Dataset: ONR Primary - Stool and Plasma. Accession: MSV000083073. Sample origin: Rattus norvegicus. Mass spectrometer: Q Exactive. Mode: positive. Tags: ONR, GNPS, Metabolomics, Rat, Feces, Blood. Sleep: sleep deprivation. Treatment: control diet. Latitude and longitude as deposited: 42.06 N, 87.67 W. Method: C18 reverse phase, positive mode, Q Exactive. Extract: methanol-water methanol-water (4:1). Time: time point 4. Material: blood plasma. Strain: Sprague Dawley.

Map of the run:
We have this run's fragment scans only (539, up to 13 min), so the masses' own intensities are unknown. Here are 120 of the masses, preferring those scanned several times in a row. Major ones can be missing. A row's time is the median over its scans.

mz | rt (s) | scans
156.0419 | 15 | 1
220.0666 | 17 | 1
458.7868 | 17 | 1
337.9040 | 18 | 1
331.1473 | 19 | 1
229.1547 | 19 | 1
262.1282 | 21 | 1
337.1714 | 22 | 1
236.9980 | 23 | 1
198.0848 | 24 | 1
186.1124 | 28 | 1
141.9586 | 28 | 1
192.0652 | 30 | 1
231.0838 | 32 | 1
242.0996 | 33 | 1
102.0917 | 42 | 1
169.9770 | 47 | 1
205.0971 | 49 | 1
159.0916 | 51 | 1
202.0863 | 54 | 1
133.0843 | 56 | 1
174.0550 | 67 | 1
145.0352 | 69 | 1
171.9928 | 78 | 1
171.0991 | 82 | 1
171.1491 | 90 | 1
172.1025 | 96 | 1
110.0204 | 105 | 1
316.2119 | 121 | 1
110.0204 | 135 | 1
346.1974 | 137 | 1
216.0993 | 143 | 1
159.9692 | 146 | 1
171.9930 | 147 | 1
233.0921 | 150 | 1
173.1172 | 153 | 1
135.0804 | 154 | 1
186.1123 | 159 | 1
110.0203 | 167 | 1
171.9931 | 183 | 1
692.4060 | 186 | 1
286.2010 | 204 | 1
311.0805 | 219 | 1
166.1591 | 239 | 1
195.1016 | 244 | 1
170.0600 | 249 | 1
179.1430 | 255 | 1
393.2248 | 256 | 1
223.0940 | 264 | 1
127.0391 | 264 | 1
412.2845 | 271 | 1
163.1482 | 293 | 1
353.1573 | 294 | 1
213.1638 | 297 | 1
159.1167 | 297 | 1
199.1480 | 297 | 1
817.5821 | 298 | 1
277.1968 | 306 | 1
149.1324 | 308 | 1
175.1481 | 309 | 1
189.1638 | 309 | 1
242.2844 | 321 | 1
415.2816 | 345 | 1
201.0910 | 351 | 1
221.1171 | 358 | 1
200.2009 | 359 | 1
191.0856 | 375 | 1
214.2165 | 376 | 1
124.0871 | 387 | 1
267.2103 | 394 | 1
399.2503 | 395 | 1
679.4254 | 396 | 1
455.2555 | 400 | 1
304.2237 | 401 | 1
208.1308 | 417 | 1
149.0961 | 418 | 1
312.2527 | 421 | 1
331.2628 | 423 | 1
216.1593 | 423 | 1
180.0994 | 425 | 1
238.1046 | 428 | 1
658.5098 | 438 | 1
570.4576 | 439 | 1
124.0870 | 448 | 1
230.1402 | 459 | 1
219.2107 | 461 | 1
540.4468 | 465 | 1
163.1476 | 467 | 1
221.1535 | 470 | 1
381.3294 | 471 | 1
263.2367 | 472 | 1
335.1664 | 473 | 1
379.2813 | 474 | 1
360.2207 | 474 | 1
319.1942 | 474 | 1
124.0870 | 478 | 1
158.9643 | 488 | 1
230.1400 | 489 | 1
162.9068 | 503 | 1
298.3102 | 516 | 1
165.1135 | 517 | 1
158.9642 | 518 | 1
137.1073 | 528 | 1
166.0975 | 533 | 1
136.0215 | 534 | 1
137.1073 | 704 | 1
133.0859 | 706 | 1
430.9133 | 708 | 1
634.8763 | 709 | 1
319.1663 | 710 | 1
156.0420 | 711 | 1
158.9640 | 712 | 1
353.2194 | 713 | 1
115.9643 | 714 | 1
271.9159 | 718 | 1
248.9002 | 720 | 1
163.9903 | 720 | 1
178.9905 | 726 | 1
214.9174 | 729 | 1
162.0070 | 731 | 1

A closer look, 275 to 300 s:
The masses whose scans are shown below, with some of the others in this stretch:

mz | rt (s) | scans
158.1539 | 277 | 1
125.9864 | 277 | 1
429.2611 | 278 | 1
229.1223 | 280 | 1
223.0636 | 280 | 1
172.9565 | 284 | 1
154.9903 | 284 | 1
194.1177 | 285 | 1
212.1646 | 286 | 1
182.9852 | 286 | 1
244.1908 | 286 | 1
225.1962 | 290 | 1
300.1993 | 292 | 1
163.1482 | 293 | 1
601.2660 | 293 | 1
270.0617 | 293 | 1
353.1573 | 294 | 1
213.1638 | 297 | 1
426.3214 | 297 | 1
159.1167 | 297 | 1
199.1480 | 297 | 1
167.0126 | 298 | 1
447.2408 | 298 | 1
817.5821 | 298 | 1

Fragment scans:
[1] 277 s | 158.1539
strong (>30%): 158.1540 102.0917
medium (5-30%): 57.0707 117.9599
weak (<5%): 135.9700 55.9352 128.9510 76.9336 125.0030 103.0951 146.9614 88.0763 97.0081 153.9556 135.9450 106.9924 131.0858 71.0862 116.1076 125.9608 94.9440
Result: Likely formula C9H19NO ([M+H]+, ion C9H20NO+). Estimated probability 0.92.
Assigned peaks:
- 158.1540 C9H20NO+ (precursor)
- 102.0917 C5H12NO+ loss of C4H8
- 57.0707 C4H9+ loss of C5H11NO

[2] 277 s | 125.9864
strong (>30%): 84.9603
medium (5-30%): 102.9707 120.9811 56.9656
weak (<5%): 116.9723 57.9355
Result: Reads as inorganic or metal-containing ion. Estimated probability 0.80.

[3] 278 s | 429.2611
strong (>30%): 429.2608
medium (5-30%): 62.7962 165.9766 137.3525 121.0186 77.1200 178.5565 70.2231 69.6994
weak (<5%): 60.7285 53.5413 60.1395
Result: Ion formula probably C24H38NaO5+. This scan alone may not settle the call.

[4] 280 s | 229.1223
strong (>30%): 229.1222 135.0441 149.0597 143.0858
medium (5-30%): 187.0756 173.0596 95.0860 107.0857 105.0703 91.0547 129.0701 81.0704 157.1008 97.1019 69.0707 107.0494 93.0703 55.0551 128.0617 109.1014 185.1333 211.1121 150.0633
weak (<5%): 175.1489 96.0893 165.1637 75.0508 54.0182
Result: Composition C15H17O2+; not identified further. Estimated probability 0.99.
Assigned peaks:
- 229.1222 C15H17O2+ (precursor)
- 211.1121 C15H15O+ loss of H2O
- 187.0756 C12H11O2+ loss of C3H6
- 185.1333 C14H17+ loss of CO2
- 173.0596 C11H9O2+ loss of C4H8
- 157.1008 C12H13+ loss of C3H4O2
- 149.0597 C9H9O2+ loss of C6H8
- 143.0858 C11H11+ loss of C4H6O2
- 135.0441 C8H7O2+ loss of C7H10
- 129.0701 C10H9+ loss of C5H8O2
- 109.1014 C8H13+ loss of C7H4O2
- 107.0857 C8H11+ loss of C7H6O2
- 107.0494 C7H7O+ loss of C8H10O
- 105.0703 C8H9+ loss of C7H8O2
- 97.1019 C7H13+ loss of C8H4O2
- 95.0860 C7H11+ loss of C8H6O2
- 93.0703 C7H9+ loss of C8H8O2
- 91.0547 C7H7+ loss of C8H10O2
- 81.0704 C6H9+ loss of C9H8O2
- 69.0707 C5H9+ loss of C10H8O2
- 55.0551 C4H7+ loss of C11H10O2

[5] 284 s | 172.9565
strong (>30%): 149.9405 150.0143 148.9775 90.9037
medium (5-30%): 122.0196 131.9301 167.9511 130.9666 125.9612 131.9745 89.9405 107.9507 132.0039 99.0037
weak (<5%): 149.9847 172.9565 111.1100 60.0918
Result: Reads as inorganic or metal-containing ion. Estimated probability 0.80.

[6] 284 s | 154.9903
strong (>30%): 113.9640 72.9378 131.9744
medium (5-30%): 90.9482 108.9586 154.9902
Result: Reads as inorganic or metal-containing ion. Estimated probability 0.80.

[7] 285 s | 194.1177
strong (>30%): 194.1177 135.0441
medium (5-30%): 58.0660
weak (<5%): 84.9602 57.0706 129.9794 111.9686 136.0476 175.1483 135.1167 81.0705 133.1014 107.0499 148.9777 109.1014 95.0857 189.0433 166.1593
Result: [M]+ of C11H16NO2; best candidate, uncertain: (4-carboxyphenyl)methyl-trimethylazanium, C[N+](C)(C)Cc1ccc(C(=O)O)cc1. Estimated probability 0.56.
Assigned peaks:
- 194.1177 C11H16NO2+ (precursor)
- 135.1167 C10H15+ loss of CHNO2
- 135.0441 C8H7O2+ loss of C3H9N
- 81.0705 C6H9+ loss of C5H7NO2
- 58.0660 C3H8N+ loss of C8H8O2
- 57.0706 C4H9+ loss of C7H7NO2
Candidates for C11H16NO2 [M]+, with the chance of each:
- 56% (4-carboxyphenyl)methyl-trimethylazanium, C[N+](C)(C)Cc1ccc(C(=O)O)cc1
- 6% (3-carboxyphenyl)methyl-trimethylazanium, C[N+](C)(C)Cc1cccc(C(=O)O)c1
- 38% something else

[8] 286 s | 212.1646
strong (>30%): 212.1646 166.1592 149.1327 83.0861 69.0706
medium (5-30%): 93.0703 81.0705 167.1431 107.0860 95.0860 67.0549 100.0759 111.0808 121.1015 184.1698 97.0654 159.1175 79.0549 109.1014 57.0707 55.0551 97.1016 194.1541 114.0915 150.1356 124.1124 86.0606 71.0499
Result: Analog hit: Dodecanedioic acid | O=C(O)CCCCCCCCCCC(=O)O | [M+H-H2O]+ | delta -0.9840 | +HN -O. That gives C12H22NO2+. The formula is firmer than the structure.
Assigned peaks:
- 212.1646 C12H22NO2+ (precursor)
- 167.1431 C11H19O+ loss of CH3NO
- 166.1592 C11H20N+ loss of CH2O2
- 159.1175 C12H15+ loss of 2 H2O + NH3
- 149.1327 C11H17+ loss of CH5NO2
- 124.1124 C8H14N+ loss of C4H8O2
- 121.1015 C9H13+ loss of C3H9NO2
- 114.0915 C6H12NO+ loss of C6H10O
- 111.0808 C7H11O+ loss of C5H11NO
- 109.1014 C8H13+ loss of C4H9NO2
- 107.0860 C8H11+ loss of C4H11NO2
- 97.1016 C7H13+ loss of C5H9NO2
- 97.0654 C6H9O+ loss of C6H13NO
- 95.0860 C7H11+ loss of C5H11NO2
- 93.0703 C7H9+ loss of C5H13NO2
- 83.0861 C6H11+ loss of C6H11NO2
- 81.0705 C6H9+ loss of C6H13NO2
- 79.0549 C6H7+ loss of C6H15NO2
- 71.0499 C4H7O+ loss of C8H15NO
- 69.0706 C5H9+ loss of C7H13NO2
- 67.0549 C5H7+ loss of C7H15NO2
- 57.0707 C4H9+ loss of C8H13NO2
- 55.0551 C4H7+ loss of C8H15NO2

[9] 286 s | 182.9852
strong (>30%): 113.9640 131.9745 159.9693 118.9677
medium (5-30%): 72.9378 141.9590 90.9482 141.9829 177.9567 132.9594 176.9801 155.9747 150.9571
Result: Reads as inorganic or metal-containing ion. Estimated probability 0.80.

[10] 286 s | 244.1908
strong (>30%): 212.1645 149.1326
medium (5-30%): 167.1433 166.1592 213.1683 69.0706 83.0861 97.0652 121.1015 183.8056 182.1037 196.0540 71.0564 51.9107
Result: Likely formula C13H25NO3 ([M+H]+, ion C13H26NO3+). Estimated probability 0.81.
Assigned peaks:
- 212.1645 C12H22NO2+ loss of CH4O
- 167.1433 C11H19O+ loss of C2H7NO2
- 166.1592 C11H20N+ loss of C2H6O3
- 149.1326 C11H17+
- 121.1015 C9H13+
- 97.0652 C6H9O+ loss of C7H17NO2
- 83.0861 C6H11+ loss of C7H15NO3
- 69.0706 C5H9+ loss of C8H17NO3

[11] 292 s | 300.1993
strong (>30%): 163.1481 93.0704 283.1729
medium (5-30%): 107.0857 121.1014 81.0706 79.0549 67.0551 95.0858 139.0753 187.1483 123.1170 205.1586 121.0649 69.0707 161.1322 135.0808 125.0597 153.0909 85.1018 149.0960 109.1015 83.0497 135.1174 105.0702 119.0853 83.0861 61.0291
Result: Composition C16H30NO2S+; not identified further. Estimated probability 0.93.
Assigned peaks:
- 283.1729 C16H27O2S+ loss of NH3
- 205.1586 C14H21O+
- 187.1483 C14H19+
- 163.1481 C12H19+ loss of C4H11NO2S
- 161.1322 C12H17+
- 153.0909 C9H13O2+ loss of C7H17NS
- 149.0960 C10H13O+
- 139.0753 C8H11O2+ loss of C8H19NS
- 135.1174 C10H15+ loss of C6H15NO2S
- 135.0808 C9H11O+
- 125.0597 C7H9O2+ loss of C9H21NS
- 123.1170 C9H15+ loss of C7H15NO2S
- 121.1014 C9H13+ loss of C7H17NO2S
- 121.0649 C8H9O+
- 119.0853 C9H11+
- 109.1015 C8H13+ loss of C8H17NO2S
- 107.0857 C8H11+ loss of C8H19NO2S
- 105.0702 C8H9+
- 95.0858 C7H11+
- 93.0704 C7H9+
- 85.1018 C6H13+
- 83.0861 C6H11+
- 83.0497 C5H7O+
- 81.0706 C6H9+
- 79.0549 C6H7+
- 69.0707 C5H9+
- 67.0551 C5H7+
- 61.0291 C2H5O2+

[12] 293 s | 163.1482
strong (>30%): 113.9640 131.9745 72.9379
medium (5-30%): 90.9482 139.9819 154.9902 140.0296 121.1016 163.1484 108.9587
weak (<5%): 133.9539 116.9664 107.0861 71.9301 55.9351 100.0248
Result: Composition C12H19+; not identified further. This scan alone may not settle the call. Much of the strong signal is not assigned to this ion.

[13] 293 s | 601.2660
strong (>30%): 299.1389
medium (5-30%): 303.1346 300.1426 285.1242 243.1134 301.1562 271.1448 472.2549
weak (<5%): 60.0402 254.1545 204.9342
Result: Likely formula C33H36N4O7 ([M+H]+, ion C33H37N4O7+). Estimated probability 0.94.
Assigned peaks:
- 303.1346 C16H19N2O4+
- 301.1562 C17H21N2O3+
- 299.1389 C17H19N2O3+
- 285.1242 C16H17N2O3+
- 271.1448 C16H19N2O2+
- 254.1545 C17H20NO+
- 243.1134 C14H15N2O2+

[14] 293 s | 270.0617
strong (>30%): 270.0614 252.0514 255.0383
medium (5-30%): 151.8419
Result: Ion formula probably C12H16NO2S2+. This scan alone may not settle the call. Estimated probability 0.72.
Assigned peaks:
- 270.0614 C12H16NO2S2+ (precursor)
- 255.0383 C11H13NO2S2+•
- 252.0514 C12H14NOS2+ loss of H2O

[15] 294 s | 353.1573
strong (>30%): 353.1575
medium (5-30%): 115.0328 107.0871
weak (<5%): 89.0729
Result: Ion formula probably C16H26NaO7+. Another ion of the same compound would help confirm this.

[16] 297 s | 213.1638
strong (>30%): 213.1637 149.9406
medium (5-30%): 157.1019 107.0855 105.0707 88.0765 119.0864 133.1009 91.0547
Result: Ion formula probably C16H21+. Estimated probability 0.64.
Assigned peaks:
- 213.1637 C16H21+ (precursor)
- 157.1019 C12H13+ loss of C4H8
- 133.1009 C10H13+ loss of C6H8
- 119.0864 C9H11+ loss of C7H10
- 107.0855 C8H11+ loss of C8H10
- 105.0707 C8H9+ loss of C8H12
- 91.0547 C7H7+ loss of C9H14

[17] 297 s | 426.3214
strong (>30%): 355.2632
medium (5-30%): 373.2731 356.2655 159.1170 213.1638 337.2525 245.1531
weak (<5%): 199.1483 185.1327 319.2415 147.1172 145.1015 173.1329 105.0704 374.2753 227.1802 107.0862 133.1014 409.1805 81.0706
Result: Putatively cholic acid (C24H40O5, [M+NH4]+): C12CC(O)CCC1(C)C1CC(O)C3(C)C(C(C)CCC(=O)O)CCC3C1C(O)C2.
Assigned peaks:
- 373.2731 C24H37O3+ loss of 2 H2O + NH3
- 355.2632 C24H35O2+
- 337.2525 C24H33O+
- 227.1802 C17H23+
- 213.1638 C16H21+
- 199.1483 C15H19+
- 185.1327 C14H17+
- 173.1329 C13H17+
- 159.1170 C12H15+
- 147.1172 C11H15+
- 145.1015 C11H13+
- 133.1014 C10H13+
- 107.0862 C8H11+
- 105.0704 C8H9+
- 81.0706 C6H9+

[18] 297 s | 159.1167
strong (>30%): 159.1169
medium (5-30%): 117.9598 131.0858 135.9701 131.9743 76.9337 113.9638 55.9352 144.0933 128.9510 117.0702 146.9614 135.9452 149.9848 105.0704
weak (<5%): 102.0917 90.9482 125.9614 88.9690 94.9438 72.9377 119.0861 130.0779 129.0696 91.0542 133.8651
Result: Composition C12H15+; not identified further. This scan alone may not settle the call.

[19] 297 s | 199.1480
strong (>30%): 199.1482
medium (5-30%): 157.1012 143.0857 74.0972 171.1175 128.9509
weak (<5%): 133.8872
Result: Composition C15H19+; not identified further. Estimated probability 1.00.
Assigned peaks:
- 199.1482 C15H19+ (precursor)
- 171.1175 C13H15+ loss of C2H4
- 157.1012 C12H13+ loss of C3H6
- 143.0857 C11H11+ loss of C4H8

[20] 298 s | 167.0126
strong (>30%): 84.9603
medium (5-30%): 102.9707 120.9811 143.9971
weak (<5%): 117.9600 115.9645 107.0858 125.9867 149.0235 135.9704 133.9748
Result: Reads as inorganic or metal-containing ion. Estimated probability 0.80.

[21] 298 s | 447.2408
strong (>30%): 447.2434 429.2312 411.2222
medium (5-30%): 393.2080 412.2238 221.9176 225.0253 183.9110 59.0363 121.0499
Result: Mass differences fit H2O to 429.2312. Low-mass fragments fit 121.0499 C4H9O4+.

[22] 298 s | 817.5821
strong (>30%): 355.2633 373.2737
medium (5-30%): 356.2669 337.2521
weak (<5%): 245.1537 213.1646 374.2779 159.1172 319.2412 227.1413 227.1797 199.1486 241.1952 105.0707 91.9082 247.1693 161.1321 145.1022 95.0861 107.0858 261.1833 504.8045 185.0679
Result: Elutes with scan 17, and together they fit one molecule, C24H40O5, as [M+NH4]+ there and [2M+H]+ here. That would make the ion C48H81O10+.
Assigned peaks:
- 373.2737 C24H37O3+
- 355.2633 C24H35O2+
- 337.2521 C24H33O+
- 245.1537 C16H21O2+
- 213.1646 C16H21+
- 159.1172 C12H15+

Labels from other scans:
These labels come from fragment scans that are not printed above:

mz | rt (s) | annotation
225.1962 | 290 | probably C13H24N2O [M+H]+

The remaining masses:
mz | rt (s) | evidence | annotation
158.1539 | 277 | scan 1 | probably C9H19NO [M+H]+
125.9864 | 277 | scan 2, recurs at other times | probably an inorganic or metal-containing ion (perhaps background, or a peak's tail)
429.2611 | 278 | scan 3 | tentatively C24H38NaO5+
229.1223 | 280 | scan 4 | C15H17O2+
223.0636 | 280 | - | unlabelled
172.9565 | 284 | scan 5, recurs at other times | probably an inorganic or metal-containing ion (perhaps background, or a peak's tail)
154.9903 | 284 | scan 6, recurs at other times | probably an inorganic or metal-containing ion (perhaps background, or a peak's tail)
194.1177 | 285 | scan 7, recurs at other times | tentatively (4-carboxyphenyl)methyl-trimethylazanium, C11H16NO2 [M]+, usually a lab contaminant (perhaps background, or a peak's tail)
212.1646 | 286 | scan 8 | C12H22NO2+
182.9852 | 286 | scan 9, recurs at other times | probably an inorganic or metal-containing ion (perhaps background, or a peak's tail)
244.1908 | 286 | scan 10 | probably C13H25NO3 [M+H]+
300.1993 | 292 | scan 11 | C16H30NO2S+
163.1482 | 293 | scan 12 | probably C12H19+ (the spectrum may be mixed)
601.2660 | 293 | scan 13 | probably C33H36N4O7 [M+H]+
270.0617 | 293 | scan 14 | tentatively C12H16NO2S2+
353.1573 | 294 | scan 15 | tentatively C16H26NaO7+
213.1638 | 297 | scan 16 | tentatively C16H21+
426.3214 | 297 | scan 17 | putatively cholic acid, C24H40O5 [M+NH4]+
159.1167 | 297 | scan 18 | probably C12H15+
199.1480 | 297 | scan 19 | C15H19+
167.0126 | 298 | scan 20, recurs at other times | probably an inorganic or metal-containing ion (perhaps background, or a peak's tail)
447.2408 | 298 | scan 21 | unlabelled
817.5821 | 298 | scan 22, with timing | probably [2M+H]+ of the molecule that gives 426.3214 (putatively cholic acid)

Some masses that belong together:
- At 297 s, 2 masses probably come from one molecule, putatively cholic acid (C24H40O5): 426.3214 [M+NH4]+ and 817.5821 [2M+H]+.